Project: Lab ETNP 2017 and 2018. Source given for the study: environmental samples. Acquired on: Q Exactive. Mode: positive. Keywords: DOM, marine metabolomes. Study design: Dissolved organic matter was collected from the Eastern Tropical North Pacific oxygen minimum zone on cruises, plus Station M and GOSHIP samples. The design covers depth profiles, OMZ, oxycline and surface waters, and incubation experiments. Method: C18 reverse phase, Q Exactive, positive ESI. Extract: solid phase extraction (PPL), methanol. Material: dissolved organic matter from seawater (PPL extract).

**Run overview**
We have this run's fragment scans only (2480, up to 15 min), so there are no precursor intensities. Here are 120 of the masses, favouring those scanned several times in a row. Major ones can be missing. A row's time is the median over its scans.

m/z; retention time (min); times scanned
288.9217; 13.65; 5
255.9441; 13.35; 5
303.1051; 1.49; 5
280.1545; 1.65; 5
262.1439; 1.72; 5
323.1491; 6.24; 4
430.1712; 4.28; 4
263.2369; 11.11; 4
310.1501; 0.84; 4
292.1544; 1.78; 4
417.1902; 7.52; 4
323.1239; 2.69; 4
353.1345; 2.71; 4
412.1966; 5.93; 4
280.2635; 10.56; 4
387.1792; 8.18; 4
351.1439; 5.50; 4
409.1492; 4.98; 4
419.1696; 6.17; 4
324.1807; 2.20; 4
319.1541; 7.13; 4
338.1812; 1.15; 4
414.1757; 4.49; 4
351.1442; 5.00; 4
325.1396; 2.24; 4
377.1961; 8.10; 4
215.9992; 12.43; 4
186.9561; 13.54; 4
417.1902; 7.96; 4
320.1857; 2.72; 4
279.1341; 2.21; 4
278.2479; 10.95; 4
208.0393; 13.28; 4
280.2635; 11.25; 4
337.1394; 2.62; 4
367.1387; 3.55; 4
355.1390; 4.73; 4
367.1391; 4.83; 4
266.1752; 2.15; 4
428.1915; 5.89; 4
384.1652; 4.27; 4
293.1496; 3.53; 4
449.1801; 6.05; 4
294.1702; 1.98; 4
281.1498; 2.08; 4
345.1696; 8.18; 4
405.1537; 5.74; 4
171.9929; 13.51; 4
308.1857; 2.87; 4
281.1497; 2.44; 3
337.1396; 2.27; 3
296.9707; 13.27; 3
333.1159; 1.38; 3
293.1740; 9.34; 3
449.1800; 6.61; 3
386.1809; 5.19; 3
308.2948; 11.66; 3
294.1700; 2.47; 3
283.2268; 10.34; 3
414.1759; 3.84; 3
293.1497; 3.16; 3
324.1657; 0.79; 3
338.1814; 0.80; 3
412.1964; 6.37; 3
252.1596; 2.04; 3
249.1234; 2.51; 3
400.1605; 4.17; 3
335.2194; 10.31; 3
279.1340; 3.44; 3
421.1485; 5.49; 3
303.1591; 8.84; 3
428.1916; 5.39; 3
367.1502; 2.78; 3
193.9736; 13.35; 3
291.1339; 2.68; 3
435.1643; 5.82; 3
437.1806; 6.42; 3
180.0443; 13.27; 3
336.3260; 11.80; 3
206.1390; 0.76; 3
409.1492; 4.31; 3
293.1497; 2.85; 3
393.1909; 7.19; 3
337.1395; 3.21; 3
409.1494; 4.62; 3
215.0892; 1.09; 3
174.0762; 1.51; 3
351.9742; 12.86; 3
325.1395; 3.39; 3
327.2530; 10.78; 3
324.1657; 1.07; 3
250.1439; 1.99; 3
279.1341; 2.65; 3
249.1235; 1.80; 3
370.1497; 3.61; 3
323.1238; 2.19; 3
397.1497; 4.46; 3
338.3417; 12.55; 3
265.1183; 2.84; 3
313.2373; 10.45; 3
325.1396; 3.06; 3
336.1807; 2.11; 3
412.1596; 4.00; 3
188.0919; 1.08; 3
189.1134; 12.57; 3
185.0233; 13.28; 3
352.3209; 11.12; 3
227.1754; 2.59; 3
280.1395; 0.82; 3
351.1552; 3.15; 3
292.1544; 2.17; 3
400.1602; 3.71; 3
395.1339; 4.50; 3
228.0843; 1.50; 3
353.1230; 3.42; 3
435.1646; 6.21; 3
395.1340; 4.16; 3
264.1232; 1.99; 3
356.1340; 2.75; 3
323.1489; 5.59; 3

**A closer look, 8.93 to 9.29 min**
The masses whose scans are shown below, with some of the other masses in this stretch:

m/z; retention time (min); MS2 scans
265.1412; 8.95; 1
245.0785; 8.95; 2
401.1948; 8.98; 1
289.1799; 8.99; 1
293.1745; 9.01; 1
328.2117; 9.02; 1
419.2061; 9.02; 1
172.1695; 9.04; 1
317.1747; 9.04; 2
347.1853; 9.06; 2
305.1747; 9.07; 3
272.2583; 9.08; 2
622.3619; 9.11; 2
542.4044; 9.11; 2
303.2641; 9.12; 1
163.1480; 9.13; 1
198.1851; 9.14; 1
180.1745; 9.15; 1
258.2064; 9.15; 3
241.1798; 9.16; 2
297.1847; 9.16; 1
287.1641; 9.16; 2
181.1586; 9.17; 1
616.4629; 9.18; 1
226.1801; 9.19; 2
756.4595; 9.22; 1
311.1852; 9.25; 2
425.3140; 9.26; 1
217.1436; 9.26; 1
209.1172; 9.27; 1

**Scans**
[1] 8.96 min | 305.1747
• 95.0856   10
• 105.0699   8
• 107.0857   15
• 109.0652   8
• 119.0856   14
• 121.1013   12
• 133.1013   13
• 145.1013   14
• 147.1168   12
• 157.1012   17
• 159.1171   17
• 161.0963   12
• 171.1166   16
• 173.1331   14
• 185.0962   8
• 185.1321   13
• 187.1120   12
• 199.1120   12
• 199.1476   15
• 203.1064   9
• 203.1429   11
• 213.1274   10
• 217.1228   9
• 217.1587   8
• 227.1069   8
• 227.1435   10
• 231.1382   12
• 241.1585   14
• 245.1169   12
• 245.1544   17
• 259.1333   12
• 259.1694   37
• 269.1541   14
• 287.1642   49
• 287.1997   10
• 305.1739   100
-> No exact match. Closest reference: parthenolide, C=C1C(=O)OC2C1CCC(C)=CCCC1(C)OC21 ([M+H]+ 249.1485), shifted by +56.0262 (+C3H4O). 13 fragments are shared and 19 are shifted. Formula C18H24O4, [M+H]+. The scaffold is a hypothesis.
Fragment ions:
  305.1739 C18H25O4+ (precursor)
  287.1642 C18H23O3+ loss of H2O
  269.1541 C18H21O2+ loss of 2 H2O
  259.1694 C17H23O2+ loss of CH2O2
  259.1333 C16H19O3+ loss of C2H6O
  245.1544 C16H21O2+ loss of C2H4O2
  245.1169 C15H17O3+ loss of C3H8O
  241.1585 C17H21O+ loss of CH2O2 + H2O
  231.1382 C15H19O2+ loss of C3H6O2
  227.1435 C16H19O+ loss of C2H6O3
  227.1069 C15H15O2+
  217.1587 C15H21O+ loss of C3H4O3
  217.1228 C14H17O2+ loss of C4H8O2
  213.1274 C15H17O+ loss of C3H8O3
  203.1429 C14H19O+
  203.1064 C13H15O2+
  199.1120 C14H15O+
  187.1120 C13H15O+
  185.1321 C14H17+
  185.0962 C13H13O+
  171.1166 C13H15+
  161.0963 C11H13O+
  159.1171 C12H15+
  157.1012 C12H13+
  147.1168 C11H15+
  145.1013 C11H13+
  133.1013 C10H13+
  121.1013 C9H13+
  119.0856 C9H11+
  109.0652 C7H9O+
  107.0857 C8H11+
  105.0699 C8H9+
  95.0856 C7H11+

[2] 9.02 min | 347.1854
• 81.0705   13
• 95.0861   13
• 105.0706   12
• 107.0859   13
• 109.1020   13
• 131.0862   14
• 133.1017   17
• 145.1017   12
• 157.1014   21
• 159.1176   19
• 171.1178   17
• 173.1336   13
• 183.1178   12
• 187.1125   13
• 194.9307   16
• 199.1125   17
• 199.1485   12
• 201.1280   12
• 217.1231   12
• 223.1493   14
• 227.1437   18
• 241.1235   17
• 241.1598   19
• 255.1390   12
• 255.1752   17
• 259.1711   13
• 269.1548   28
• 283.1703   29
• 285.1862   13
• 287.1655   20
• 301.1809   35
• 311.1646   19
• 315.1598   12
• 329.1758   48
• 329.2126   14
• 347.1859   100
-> Ion formula C20H27O5+; adduct and structure open.
Fragment ions:
  347.1859 C20H27O5+ (precursor)
  329.1758 C20H25O4+ loss of H2O
  315.1598 C19H23O4+ loss of CH4O
  311.1646 C20H23O3+ loss of 2 H2O
  301.1809 C19H25O3+ loss of CH2O2
  283.1703 C19H23O2+ loss of CH2O2 + H2O
  255.1752 C18H23O+ loss of C2H4O4
  255.1390 C17H19O2+ loss of C3H8O3
  241.1598 C17H21O+
  227.1437 C16H19O+
  217.1231 C14H17O2+
  201.1280 C14H17O+
  199.1485 C15H19+
  199.1125 C14H15O+
  187.1125 C13H15O+
  183.1178 C14H15+
  171.1178 C13H15+
  159.1176 C12H15+
  157.1014 C12H13+
  145.1017 C11H13+
  133.1017 C10H13+
  131.0862 C10H11+
  109.1020 C8H13+
  107.0859 C8H11+
  105.0706 C8H9+
  95.0861 C7H11+
  81.0705 C6H9+

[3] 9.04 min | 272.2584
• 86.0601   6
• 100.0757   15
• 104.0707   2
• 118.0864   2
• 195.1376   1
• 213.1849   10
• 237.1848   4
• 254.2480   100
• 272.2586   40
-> Ion formula C16H34NO2+; adduct and structure open.
Fragment ions:
  272.2586 C16H34NO2+ (precursor)
  254.2480 C16H32NO+ loss of H2O
  213.1849 C13H25O2+ loss of C3H9N
  100.0757 C5H10NO+
  86.0601 C4H8NO+

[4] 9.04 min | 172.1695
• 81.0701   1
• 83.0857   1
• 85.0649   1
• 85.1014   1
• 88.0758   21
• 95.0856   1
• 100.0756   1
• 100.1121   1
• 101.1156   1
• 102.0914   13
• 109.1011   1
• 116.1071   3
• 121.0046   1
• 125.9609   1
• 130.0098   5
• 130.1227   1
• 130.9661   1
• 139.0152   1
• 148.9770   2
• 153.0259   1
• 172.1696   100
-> C10H22NO+; most likely C10H21NO as [M+H]+. No structure assigned.
Structure candidates for C10H21NO [M+H]+, most likely first:
  Decanamide, CCCCCCCCCC(N)=O (0.12)
  N,N-Dimethyloctanamide, CCCCCCCC(=O)N(C)C (0.07)
  something else (0.81)
Fragment ions:
  172.1696 C10H22NO+ (precursor)
  116.1071 C6H14NO+ loss of C4H8
  109.1011 C8H13+
  102.0914 C5H12NO+ loss of C5H10
  100.0756 C5H10NO+ loss of C5H12
  95.0856 C7H11+
  88.0758 C4H10NO+ loss of C6H12
  85.1014 C6H13+ loss of C4H9NO

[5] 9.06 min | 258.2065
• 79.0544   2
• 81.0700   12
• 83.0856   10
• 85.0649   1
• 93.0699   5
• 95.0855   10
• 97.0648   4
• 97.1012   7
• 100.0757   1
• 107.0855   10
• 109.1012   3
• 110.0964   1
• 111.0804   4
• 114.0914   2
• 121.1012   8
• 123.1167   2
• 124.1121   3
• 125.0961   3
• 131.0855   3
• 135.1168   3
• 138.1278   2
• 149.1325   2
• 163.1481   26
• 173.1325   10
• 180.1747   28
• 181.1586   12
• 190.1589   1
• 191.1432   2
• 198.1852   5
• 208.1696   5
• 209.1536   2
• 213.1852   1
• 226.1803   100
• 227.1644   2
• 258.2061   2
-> Ion formula C14H28NO3+; adduct and structure open.
Fragment ions:
  258.2061 C14H28NO3+ (precursor)
  226.1803 C13H24NO2+ loss of CH4O
  208.1696 C13H22NO+
  198.1852 C12H24NO+ loss of C2H4O2
  181.1586 C12H21O+ loss of C2H7NO2
  180.1747 C12H22N+ loss of C2H6O3
  173.1325 C13H17+
  163.1481 C12H19+
  121.1012 C9H13+
  107.0855 C8H11+
  97.1012 C7H13+
  95.0855 C7H11+
  93.0699 C7H9+
  83.0856 C6H11+
  81.0700 C6H9+

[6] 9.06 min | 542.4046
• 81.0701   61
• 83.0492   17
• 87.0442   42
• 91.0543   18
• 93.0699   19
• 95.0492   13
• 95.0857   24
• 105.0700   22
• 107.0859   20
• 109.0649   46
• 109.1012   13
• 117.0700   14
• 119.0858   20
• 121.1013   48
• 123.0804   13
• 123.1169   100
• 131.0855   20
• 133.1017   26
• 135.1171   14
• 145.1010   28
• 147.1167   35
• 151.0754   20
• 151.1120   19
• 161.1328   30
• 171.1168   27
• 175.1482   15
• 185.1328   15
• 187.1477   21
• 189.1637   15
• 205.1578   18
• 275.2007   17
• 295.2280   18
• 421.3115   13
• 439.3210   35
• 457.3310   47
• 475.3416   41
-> C30H56NO7+; most likely C30H52O7 as [M+NH4]+. No structure assigned.
Structure candidates for C30H52O7 [M+NH4]+, most likely first:
  Cubensic acid, CCC(C)CC(C=C(C)C(O)C(C)C=CC(O)C(C)C=CC(O)C(C)C=C(C)C(O)C(C)C(=O)O)CO (0.13)
  something else (0.87)
Fragment ions:
  475.3416 C29H47O5+
  457.3310 C29H45O4+
  439.3210 C29H43O3+
  275.2007 C18H27O2+
  189.1637 C14H21+
  187.1477 C14H19+
  185.1328 C14H17+
  175.1482 C13H19+
  171.1168 C13H15+
  161.1328 C12H17+
  151.1120 C10H15O+
  151.0754 C9H11O2+
  147.1167 C11H15+
  145.1010 C11H13+
  135.1171 C10H15+
  133.1017 C10H13+
  131.0855 C10H11+
  123.1169 C9H15+
  123.0804 C8H11O+
  121.1013 C9H13+
  119.0858 C9H11+
  117.0700 C9H9+
  109.1012 C8H13+
  109.0649 C7H9O+
  107.0859 C8H11+
  105.0700 C8H9+
  95.0857 C7H11+
  95.0492 C6H7O+
  93.0699 C7H9+
  91.0543 C7H7+
  87.0442 C4H7O2+
  83.0492 C5H7O+
  81.0701 C6H9+

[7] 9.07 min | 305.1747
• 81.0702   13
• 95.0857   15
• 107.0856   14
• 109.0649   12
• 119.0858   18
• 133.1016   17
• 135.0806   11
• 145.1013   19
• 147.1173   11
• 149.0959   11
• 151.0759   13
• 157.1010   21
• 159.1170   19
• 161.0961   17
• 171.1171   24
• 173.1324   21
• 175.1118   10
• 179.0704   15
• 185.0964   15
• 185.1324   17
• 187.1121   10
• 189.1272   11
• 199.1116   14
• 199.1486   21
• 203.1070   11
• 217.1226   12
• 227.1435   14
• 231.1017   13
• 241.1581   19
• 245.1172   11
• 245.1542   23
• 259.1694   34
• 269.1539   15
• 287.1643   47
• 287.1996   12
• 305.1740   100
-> Level 3: related to the [M+H]+ ion of parthenolide, C=C1C(=O)OC2C1CCC(C)=CCCC1(C)OC21, with +C3H4O (+56.0262 Da). 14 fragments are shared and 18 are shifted. Formula C18H24O4, [M+H]+. The formula is firmer than the structure.
Fragment ions:
  305.1740 C18H25O4+ (precursor)
  287.1643 C18H23O3+ loss of H2O
  269.1539 C18H21O2+ loss of 2 H2O
  259.1694 C17H23O2+ loss of CH2O2
  245.1542 C16H21O2+ loss of C2H4O2
  245.1172 C15H17O3+ loss of C3H8O
  241.1581 C17H21O+ loss of CH2O2 + H2O
  231.1017 C14H15O3+ loss of C4H10O
  227.1435 C16H19O+ loss of C2H6O3
  217.1226 C14H17O2+ loss of C4H8O2
  203.1070 C13H15O2+
  199.1116 C14H15O+
  189.1272 C13H17O+
  187.1121 C13H15O+
  185.1324 C14H17+
  185.0964 C13H13O+
  175.1118 C12H15O+
  171.1171 C13H15+
  161.0961 C11H13O+
  159.1170 C12H15+
  157.1010 C12H13+
  151.0759 C9H11O2+
  149.0959 C10H13O+
  147.1173 C11H15+
  145.1013 C11H13+
  135.0806 C9H11O+
  133.1016 C10H13+
  119.0858 C9H11+
  109.0649 C7H9O+
  107.0856 C8H11+
  95.0857 C7H11+
  81.0702 C6H9+

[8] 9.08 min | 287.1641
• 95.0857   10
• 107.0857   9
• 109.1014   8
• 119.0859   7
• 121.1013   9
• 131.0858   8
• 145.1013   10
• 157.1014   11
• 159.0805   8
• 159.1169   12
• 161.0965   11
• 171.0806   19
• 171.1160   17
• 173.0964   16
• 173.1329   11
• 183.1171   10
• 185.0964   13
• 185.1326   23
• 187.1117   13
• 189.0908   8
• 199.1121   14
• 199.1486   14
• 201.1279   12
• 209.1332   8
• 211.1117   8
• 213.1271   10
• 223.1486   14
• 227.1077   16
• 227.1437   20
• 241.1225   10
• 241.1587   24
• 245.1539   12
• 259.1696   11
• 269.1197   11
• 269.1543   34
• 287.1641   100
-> Ion formula C18H23O3+; adduct and structure open.
Fragment ions:
  287.1641 C18H23O3+ (precursor)
  269.1543 C18H21O2+ loss of H2O
  259.1696 C17H23O2+ loss of CO
  245.1539 C16H21O2+ loss of C2H2O
  241.1587 C17H21O+ loss of CH2O2
  241.1225 C16H17O2+ loss of C2H6O
  227.1437 C16H19O+ loss of C2H4O2
  227.1077 C15H15O2+ loss of C3H8O
  223.1486 C17H19+ loss of CH2O2 + H2O
  213.1271 C15H17O+ loss of C3H6O2
  211.1117 C15H15O+ loss of C3H8O2
  209.1332 C16H17+ loss of C2H6O3
  201.1279 C14H17O+ loss of C4H6O2
  199.1486 C15H19+ loss of C3H4O3
  199.1121 C14H15O+ loss of C4H8O2
  189.0908 C12H13O2+ loss of C6H10O
  187.1117 C13H15O+
  185.1326 C14H17+
  185.0964 C13H13O+
  183.1171 C14H15+
  173.1329 C13H17+
  173.0964 C12H13O+
  171.1160 C13H15+
  171.0806 C12H11O+
  161.0965 C11H13O+
  159.1169 C12H15+
  159.0805 C11H11O+
  157.1014 C12H13+
  145.1013 C11H13+
  131.0858 C10H11+
  121.1013 C9H13+
  119.0859 C9H11+
  109.1014 C8H13+
  107.0857 C8H11+
  95.0857 C7H11+

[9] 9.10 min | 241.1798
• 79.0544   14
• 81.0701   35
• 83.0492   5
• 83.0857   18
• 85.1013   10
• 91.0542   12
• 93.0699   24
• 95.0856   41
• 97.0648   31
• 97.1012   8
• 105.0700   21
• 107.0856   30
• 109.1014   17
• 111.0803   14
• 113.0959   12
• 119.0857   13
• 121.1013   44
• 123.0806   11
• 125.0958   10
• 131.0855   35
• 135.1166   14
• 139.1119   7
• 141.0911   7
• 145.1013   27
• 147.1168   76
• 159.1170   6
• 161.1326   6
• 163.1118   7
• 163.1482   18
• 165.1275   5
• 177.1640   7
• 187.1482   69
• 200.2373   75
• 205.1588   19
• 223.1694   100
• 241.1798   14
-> A weak lead: FA 14:2;O, C14H24O3, [M+H]+.
Fragment ions:
  241.1798 C14H25O3+ (precursor)
  223.1694 C14H23O2+ loss of H2O
  205.1588 C14H21O+ loss of 2 H2O
  187.1482 C14H19+ loss of 3 H2O
  177.1640 C13H21+ loss of CH2O2 + H2O
  165.1275 C11H17O+ loss of C3H8O2
  163.1482 C12H19+ loss of C2H6O3
  163.1118 C11H15O+
  161.1326 C12H17+
  159.1170 C12H15+
  147.1168 C11H15+
  145.1013 C11H13+
  141.0911 C8H13O2+
  139.1119 C9H15O+
  135.1166 C10H15+
  131.0855 C10H11+
  125.0958 C8H13O+
  123.0806 C8H11O+
  121.1013 C9H13+
  119.0857 C9H11+
  113.0959 C7H13O+
  111.0803 C7H11O+
  109.1014 C8H13+
  107.0856 C8H11+
  105.0700 C8H9+
  97.1012 C7H13+
  97.0648 C6H9O+
  95.0856 C7H11+
  93.0699 C7H9+
  91.0542 C7H7+
  85.1013 C6H13+
  83.0857 C6H11+
  83.0492 C5H7O+
  81.0701 C6H9+
  79.0544 C6H7+

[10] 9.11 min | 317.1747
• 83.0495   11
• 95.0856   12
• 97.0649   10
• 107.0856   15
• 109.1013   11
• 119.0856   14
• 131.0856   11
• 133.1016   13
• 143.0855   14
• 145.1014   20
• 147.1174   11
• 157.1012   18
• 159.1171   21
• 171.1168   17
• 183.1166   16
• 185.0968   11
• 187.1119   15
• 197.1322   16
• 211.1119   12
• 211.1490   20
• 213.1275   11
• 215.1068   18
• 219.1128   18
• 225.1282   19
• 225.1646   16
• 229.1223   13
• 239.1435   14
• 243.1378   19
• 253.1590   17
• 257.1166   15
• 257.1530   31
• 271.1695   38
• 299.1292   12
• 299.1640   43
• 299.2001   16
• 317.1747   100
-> Ion formula C19H25O4+; adduct and structure open.
Fragment ions:
  317.1747 C19H25O4+ (precursor)
  299.1640 C19H23O3+ loss of H2O
  271.1695 C18H23O2+ loss of CH2O2
  257.1530 C17H21O2+ loss of C2H4O2
  257.1166 C16H17O3+ loss of C3H8O
  253.1590 C18H21O+ loss of CH2O2 + H2O
  243.1378 C16H19O2+ loss of C3H6O2
  239.1435 C17H19O+ loss of C2H6O3
  229.1223 C15H17O2+ loss of C4H8O2
  225.1646 C17H21+ loss of C2H4O4
  225.1282 C16H17O+ loss of C3H8O3
  215.1068 C14H15O2+
  213.1275 C15H17O+
  211.1490 C16H19+
  211.1119 C15H15O+
  197.1322 C15H17+
  187.1119 C13H15O+
  185.0968 C13H13O+
  183.1166 C14H15+
  171.1168 C13H15+
  159.1171 C12H15+
  157.1012 C12H13+
  147.1174 C11H15+
  145.1014 C11H13+
  143.0855 C11H11+
  133.1016 C10H13+
  131.0856 C10H11+
  119.0856 C9H11+
  109.1013 C8H13+
  107.0856 C8H11+
  97.0649 C6H9O+
  95.0856 C7H11+
  83.0495 C5H7O+

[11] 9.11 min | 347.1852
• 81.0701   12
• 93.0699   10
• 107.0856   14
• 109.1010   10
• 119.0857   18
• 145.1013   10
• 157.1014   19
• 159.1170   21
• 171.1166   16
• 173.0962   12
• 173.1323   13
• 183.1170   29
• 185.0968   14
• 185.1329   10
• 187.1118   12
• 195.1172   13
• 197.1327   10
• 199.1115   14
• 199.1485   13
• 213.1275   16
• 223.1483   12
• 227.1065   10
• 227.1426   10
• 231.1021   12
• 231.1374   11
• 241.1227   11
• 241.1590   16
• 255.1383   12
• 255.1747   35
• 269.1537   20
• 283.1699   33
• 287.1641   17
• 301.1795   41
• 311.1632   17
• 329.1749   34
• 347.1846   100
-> Ion formula C20H27O5+; adduct and structure open.
Fragment ions:
  347.1846 C20H27O5+ (precursor)
  329.1749 C20H25O4+ loss of H2O
  301.1795 C19H25O3+ loss of CH2O2
  287.1641 C18H23O3+ loss of C2H4O2
  283.1699 C19H23O2+ loss of CH2O2 + H2O
  269.1537 C18H21O2+ loss of C2H6O3
  255.1747 C18H23O+ loss of C2H4O4
  255.1383 C17H19O2+ loss of C3H8O3
  241.1590 C17H21O+
  241.1227 C16H17O2+
  231.1374 C15H19O2+
  231.1021 C14H15O3+
  227.1426 C16H19O+
  227.1065 C15H15O2+
  223.1483 C17H19+
  213.1275 C15H17O+
  199.1485 C15H19+
  199.1115 C14H15O+
  197.1327 C15H17+
  195.1172 C15H15+
  187.1118 C13H15O+
  185.1329 C14H17+
  185.0968 C13H13O+
  183.1170 C14H15+
  173.1323 C13H17+
  173.0962 C12H13O+
  171.1166 C13H15+
  159.1170 C12H15+
  157.1014 C12H13+
  145.1013 C11H13+
  119.0857 C9H11+
  109.1010 C8H13+
  107.0856 C8H11+
  93.0699 C7H9+
  81.0701 C6H9+

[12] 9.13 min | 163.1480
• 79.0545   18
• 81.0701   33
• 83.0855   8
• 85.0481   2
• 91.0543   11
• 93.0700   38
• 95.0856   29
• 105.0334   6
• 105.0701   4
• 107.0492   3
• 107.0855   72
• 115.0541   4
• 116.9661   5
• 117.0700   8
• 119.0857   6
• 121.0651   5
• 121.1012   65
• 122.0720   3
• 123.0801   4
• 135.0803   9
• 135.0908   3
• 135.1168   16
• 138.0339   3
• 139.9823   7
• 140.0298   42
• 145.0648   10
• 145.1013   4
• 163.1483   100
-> Ion formula C12H19+; adduct and structure open. May be an in-source fragment.
Fragment ions:
  163.1483 C12H19+ (precursor)
  135.1168 C10H15+ loss of C2H4
  121.1012 C9H13+ loss of C3H6
  119.0857 C9H11+ loss of C3H8
  107.0855 C8H11+ loss of C4H8
  105.0701 C8H9+ loss of C4H10
  95.0856 C7H11+ loss of C5H8
  93.0700 C7H9+ loss of C5H10
  91.0543 C7H7+ loss of C5H12
  83.0855 C6H11+ loss of C6H8
  81.0701 C6H9+ loss of C6H10
  79.0545 C6H7+ loss of C6H12

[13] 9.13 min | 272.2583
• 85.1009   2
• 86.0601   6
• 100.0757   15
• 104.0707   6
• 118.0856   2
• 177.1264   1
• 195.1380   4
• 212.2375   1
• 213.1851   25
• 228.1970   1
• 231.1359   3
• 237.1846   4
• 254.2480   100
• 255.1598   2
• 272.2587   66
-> Ion formula C16H34NO2+; adduct and structure open.
Fragment ions:
  272.2587 C16H34NO2+ (precursor)
  254.2480 C16H32NO+ loss of H2O
  213.1851 C13H25O2+ loss of C3H9N
  104.0707 C4H10NO2+
  100.0757 C5H10NO+
  86.0601 C4H8NO+

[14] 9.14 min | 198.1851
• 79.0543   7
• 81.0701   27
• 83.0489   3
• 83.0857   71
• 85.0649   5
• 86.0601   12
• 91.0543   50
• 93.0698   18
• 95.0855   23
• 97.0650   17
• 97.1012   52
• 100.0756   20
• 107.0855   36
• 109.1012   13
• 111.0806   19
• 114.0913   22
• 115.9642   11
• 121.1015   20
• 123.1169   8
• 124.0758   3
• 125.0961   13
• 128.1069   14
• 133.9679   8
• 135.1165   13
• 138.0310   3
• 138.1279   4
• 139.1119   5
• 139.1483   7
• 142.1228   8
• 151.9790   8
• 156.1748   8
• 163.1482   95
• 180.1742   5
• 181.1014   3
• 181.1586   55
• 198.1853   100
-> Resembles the [M+H-H2O]+ spectrum of 3-hydroxylauric acid (CCCCCCCCCC(O)CC(=O)O, m/z 199.1693); the precursor differs by +HN -O. (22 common, 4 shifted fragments) That gives C12H24NO+. Probably O replaced by NH (such as acid to amide); the site is not known. Treat the relationship as a lead only.
Fragment ions:
  198.1853 C12H24NO+ (precursor)
  181.1586 C12H21O+ loss of NH3
  180.1742 C12H22N+ loss of H2O
  163.1482 C12H19+ loss of H2O + NH3
  142.1228 C8H16NO+ loss of C4H8
  139.1483 C10H19+ loss of C2H5NO
  139.1119 C9H15O+ loss of C3H9N
  138.1279 C9H16N+ loss of C3H8O
  135.1165 C10H15+
  128.1069 C7H14NO+ loss of C5H10
  125.0961 C8H13O+ loss of C4H11N
  123.1169 C9H15+ loss of C3H9NO
  121.1015 C9H13+
  114.0913 C6H12NO+ loss of C6H12
  111.0806 C7H11O+ loss of C5H13N
  109.1012 C8H13+ loss of C4H11NO
  107.0855 C8H11+
  100.0756 C5H10NO+ loss of C7H14
  97.1012 C7H13+
  97.0650 C6H9O+
  95.0855 C7H11+
  93.0698 C7H9+
  86.0601 C4H8NO+
  85.0649 C5H9O+
  83.0857 C6H11+
  83.0489 C5H7O+
  81.0701 C6H9+
  79.0543 C6H7+

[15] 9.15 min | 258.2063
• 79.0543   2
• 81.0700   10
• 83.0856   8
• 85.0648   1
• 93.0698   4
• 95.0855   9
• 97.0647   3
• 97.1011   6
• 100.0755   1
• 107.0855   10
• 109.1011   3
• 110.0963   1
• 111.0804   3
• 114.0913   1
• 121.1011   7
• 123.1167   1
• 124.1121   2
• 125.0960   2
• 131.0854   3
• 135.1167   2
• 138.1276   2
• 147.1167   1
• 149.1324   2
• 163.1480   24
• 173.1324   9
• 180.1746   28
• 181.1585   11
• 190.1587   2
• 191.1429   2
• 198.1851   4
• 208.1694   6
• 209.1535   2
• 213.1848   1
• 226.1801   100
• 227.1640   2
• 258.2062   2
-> Comes out with scan 9, and the two masses fit one molecule, C14H24O3, as [M+H]+ there and [M+NH4]+ here. The ion is then C14H28NO3+.
Fragment ions:
  258.2062 C14H28NO3+ (precursor)
  226.1801 C13H24NO2+ loss of CH4O
  208.1694 C13H22NO+
  198.1851 C12H24NO+ loss of C2H4O2
  181.1585 C12H21O+ loss of C2H7NO2
  180.1746 C12H22N+ loss of C2H6O3
  173.1324 C13H17+
  163.1480 C12H19+
  121.1011 C9H13+
  107.0855 C8H11+
  97.1011 C7H13+
  95.0855 C7H11+
  93.0698 C7H9+
  83.0856 C6H11+
  81.0700 C6H9+

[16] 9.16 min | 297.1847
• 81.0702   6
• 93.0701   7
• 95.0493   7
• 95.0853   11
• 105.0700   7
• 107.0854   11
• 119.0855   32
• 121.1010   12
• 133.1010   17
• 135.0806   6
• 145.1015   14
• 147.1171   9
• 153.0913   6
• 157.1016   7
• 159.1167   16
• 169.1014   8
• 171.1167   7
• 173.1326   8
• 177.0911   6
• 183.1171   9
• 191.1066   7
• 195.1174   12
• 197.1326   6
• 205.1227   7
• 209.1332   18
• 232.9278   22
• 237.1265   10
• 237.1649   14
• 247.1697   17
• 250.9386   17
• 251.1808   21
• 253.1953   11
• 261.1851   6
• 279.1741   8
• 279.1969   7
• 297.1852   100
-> Ion formula C20H25O2+; adduct and structure open.
Fragment ions:
  297.1852 C20H25O2+ (precursor)
  279.1741 C20H23O+ loss of H2O
  253.1953 C19H25+ loss of CO2
  247.1697 C16H23O2+ loss of C4H2
  209.1332 C16H17+ loss of C4H8O2
  205.1227 C13H17O2+ loss of C7H8
  197.1326 C15H17+
  195.1174 C15H15+
  191.1066 C12H15O2+
  183.1171 C14H15+
  177.0911 C11H13O2+
  173.1326 C13H17+
  171.1167 C13H15+
  169.1014 C13H13+
  159.1167 C12H15+
  157.1016 C12H13+
  153.0913 C9H13O2+
  147.1171 C11H15+
  145.1015 C11H13+
  135.0806 C9H11O+
  133.1010 C10H13+
  121.1010 C9H13+
  119.0855 C9H11+
  107.0854 C8H11+
  105.0700 C8H9+
  95.0853 C7H11+
  95.0493 C6H7O+
  93.0701 C7H9+
  81.0702 C6H9+

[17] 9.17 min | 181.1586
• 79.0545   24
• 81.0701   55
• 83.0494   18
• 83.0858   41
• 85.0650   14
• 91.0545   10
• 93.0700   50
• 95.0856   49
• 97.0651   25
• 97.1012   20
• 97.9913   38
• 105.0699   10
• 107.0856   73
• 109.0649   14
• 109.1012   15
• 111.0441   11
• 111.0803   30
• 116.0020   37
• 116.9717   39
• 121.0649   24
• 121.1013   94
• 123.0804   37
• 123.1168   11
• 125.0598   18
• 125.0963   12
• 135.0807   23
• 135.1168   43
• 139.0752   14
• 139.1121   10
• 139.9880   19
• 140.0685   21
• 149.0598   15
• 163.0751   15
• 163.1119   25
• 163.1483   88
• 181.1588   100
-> Ion formula C12H21O+; adduct and structure open.
Fragment ions:
  181.1588 C12H21O+ (precursor)
  163.1483 C12H19+ loss of H2O
  139.1121 C9H15O+ loss of C3H6
  135.1168 C10H15+ loss of C2H6O
  125.0963 C8H13O+ loss of C4H8
  123.1168 C9H15+ loss of C3H6O
  123.0804 C8H11O+ loss of C4H10
  121.1013 C9H13+ loss of C3H8O
  111.0803 C7H11O+ loss of C5H10
  109.1012 C8H13+ loss of C4H8O
  109.0649 C7H9O+ loss of C5H12
  107.0856 C8H11+ loss of C4H10O
  97.1012 C7H13+ loss of C5H8O
  97.0651 C6H9O+ loss of C6H12
  95.0856 C7H11+ loss of C5H10O
  93.0700 C7H9+ loss of C5H12O
  91.0545 C7H7+
  85.0650 C5H9O+ loss of C7H12
  83.0858 C6H11+ loss of C6H10O
  83.0494 C5H7O+ loss of C7H14
  81.0701 C6H9+
  79.0545 C6H7+

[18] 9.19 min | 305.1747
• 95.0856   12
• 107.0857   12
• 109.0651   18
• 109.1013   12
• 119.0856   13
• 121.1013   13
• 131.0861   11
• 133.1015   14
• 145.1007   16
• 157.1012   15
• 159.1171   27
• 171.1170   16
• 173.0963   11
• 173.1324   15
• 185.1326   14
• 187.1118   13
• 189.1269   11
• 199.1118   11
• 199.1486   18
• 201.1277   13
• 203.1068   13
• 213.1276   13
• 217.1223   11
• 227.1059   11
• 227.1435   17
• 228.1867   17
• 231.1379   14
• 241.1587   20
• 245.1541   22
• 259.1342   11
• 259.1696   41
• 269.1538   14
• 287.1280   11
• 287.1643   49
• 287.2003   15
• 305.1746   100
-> Ion formula C18H25O4+; adduct and structure open.
Fragment ions:
  305.1746 C18H25O4+ (precursor)
  287.1643 C18H23O3+ loss of H2O
  269.1538 C18H21O2+ loss of 2 H2O
  259.1696 C17H23O2+ loss of CH2O2
  245.1541 C16H21O2+ loss of C2H4O2
  241.1587 C17H21O+ loss of CH2O2 + H2O
  231.1379 C15H19O2+ loss of C3H6O2
  227.1435 C16H19O+ loss of C2H6O3
  227.1059 C15H15O2+
  217.1223 C14H17O2+ loss of C4H8O2
  213.1276 C15H17O+ loss of C3H8O3
  203.1068 C13H15O2+
  201.1277 C14H17O+
  199.1486 C15H19+
  199.1118 C14H15O+
  189.1269 C13H17O+
  187.1118 C13H15O+
  185.1326 C14H17+
  173.1324 C13H17+
  173.0963 C12H13O+
  171.1170 C13H15+
  159.1171 C12H15+
  157.1012 C12H13+
  145.1007 C11H13+
  133.1015 C10H13+
  131.0861 C10H11+
  121.1013 C9H13+
  119.0856 C9H11+
  109.1013 C8H13+
  109.0651 C7H9O+
  107.0857 C8H11+
  95.0856 C7H11+

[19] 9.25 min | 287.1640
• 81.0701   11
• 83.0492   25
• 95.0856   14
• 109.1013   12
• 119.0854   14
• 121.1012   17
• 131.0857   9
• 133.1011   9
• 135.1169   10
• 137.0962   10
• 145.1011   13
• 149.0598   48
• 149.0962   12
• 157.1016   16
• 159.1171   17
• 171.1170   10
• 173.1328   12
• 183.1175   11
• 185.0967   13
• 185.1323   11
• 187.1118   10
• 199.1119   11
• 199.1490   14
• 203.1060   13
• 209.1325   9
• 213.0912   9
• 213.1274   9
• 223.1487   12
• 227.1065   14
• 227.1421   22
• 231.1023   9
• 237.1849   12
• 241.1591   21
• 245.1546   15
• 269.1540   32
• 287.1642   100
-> Ion formula C18H23O3+; adduct and structure open.
Fragment ions:
  287.1642 C18H23O3+ (precursor)
  269.1540 C18H21O2+ loss of H2O
  245.1546 C16H21O2+ loss of C2H2O
  241.1591 C17H21O+ loss of CH2O2
  231.1023 C14H15O3+ loss of C4H8
  227.1065 C15H15O2+ loss of C3H8O
  223.1487 C17H19+ loss of CH2O2 + H2O
  213.1274 C15H17O+ loss of C3H6O2
  213.0912 C14H13O2+ loss of C4H10O
  209.1325 C16H17+ loss of C2H6O3
  203.1060 C13H15O2+ loss of C5H8O
  199.1490 C15H19+ loss of C3H4O3
  199.1119 C14H15O+ loss of C4H8O2
  187.1118 C13H15O+
  185.1323 C14H17+
  185.0967 C13H13O+
  183.1175 C14H15+
  173.1328 C13H17+
  171.1170 C13H15+
  159.1171 C12H15+
  157.1016 C12H13+
  149.0962 C10H13O+
  149.0598 C9H9O2+
  145.1011 C11H13+
  137.0962 C9H13O+
  135.1169 C10H15+
  133.1011 C10H13+
  131.0857 C10H11+
  121.1012 C9H13+
  119.0854 C9H11+
  109.1013 C8H13+
  95.0856 C7H11+
  83.0492 C5H7O+
  81.0701 C6H9+

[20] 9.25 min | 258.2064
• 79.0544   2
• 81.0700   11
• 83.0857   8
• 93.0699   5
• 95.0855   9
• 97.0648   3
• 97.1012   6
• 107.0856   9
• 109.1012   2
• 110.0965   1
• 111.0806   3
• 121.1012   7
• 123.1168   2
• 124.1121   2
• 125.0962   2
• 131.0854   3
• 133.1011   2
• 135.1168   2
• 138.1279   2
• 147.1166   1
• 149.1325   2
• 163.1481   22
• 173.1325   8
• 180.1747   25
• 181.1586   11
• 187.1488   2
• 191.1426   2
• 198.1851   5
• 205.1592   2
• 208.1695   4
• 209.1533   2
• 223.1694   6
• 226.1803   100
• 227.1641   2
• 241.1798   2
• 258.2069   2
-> Elutes with scan 9, and together they fit one molecule, C14H24O3, as [M+H]+ there and [M+NH4]+ here. The ion is then C14H28NO3+.
Fragment ions:
  258.2069 C14H28NO3+ (precursor)
  226.1803 C13H24NO2+ loss of CH4O
  223.1694 C14H23O2+ loss of H2O + NH3
  208.1695 C13H22NO+
  198.1851 C12H24NO+ loss of C2H4O2
  181.1586 C12H21O+ loss of C2H7NO2
  180.1747 C12H22N+ loss of C2H6O3
  173.1325 C13H17+
  163.1481 C12H19+
  121.1012 C9H13+
  107.0856 C8H11+
  97.1012 C7H13+
  95.0855 C7H11+
  93.0699 C7H9+
  83.0857 C6H11+
  81.0700 C6H9+

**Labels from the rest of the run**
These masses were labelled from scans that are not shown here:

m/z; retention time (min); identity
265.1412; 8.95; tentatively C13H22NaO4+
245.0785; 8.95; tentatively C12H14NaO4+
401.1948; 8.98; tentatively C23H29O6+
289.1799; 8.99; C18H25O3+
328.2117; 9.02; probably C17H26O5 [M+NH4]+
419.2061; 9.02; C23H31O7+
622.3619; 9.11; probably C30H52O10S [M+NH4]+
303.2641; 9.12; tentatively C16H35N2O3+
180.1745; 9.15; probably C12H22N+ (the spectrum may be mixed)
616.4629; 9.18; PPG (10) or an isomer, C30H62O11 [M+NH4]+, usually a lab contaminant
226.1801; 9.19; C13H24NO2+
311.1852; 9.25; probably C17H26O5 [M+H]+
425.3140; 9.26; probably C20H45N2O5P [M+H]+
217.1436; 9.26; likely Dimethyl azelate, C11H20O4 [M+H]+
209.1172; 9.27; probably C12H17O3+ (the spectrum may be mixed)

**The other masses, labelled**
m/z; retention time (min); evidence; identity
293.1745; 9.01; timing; probably [M+H-H2O]+ of the molecule that gives 328.2117 (C17H26O5)
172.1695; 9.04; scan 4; probably C10H21NO [M+H]+
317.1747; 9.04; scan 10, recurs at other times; C19H25O4+ (perhaps background, or a peak's tail)
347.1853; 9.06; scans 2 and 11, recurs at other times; C20H27O5+ (perhaps background, or a peak's tail)
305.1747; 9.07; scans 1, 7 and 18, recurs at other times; probably C18H24O4 [M+H]+ (perhaps background, or a peak's tail)
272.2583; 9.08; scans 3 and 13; C16H34NO2+
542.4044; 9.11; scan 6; probably C30H52O7 [M+NH4]+
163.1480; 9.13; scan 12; C12H19+
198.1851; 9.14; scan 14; C12H24NO+
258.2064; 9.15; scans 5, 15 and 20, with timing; probably [M+NH4]+ of the molecule that gives 241.1798 (tentatively FA 14:2;O)
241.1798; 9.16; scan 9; tentatively FA 14:2;O, C14H24O3 [M+H]+
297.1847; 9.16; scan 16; C20H25O2+
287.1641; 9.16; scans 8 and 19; C18H23O3+
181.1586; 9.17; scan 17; C12H21O+
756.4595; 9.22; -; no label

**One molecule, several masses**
- At 9.02 min, 2 masses probably come from one molecule, C17H26O5: 328.2117 [M+NH4]+ and 293.1745 [M+H-H2O]+.
- At 9.16 min, 2 masses probably come from one molecule, tentatively FA 14:2;O (C14H24O3): 241.1798 [M+H]+ and 258.2064 [M+NH4]+.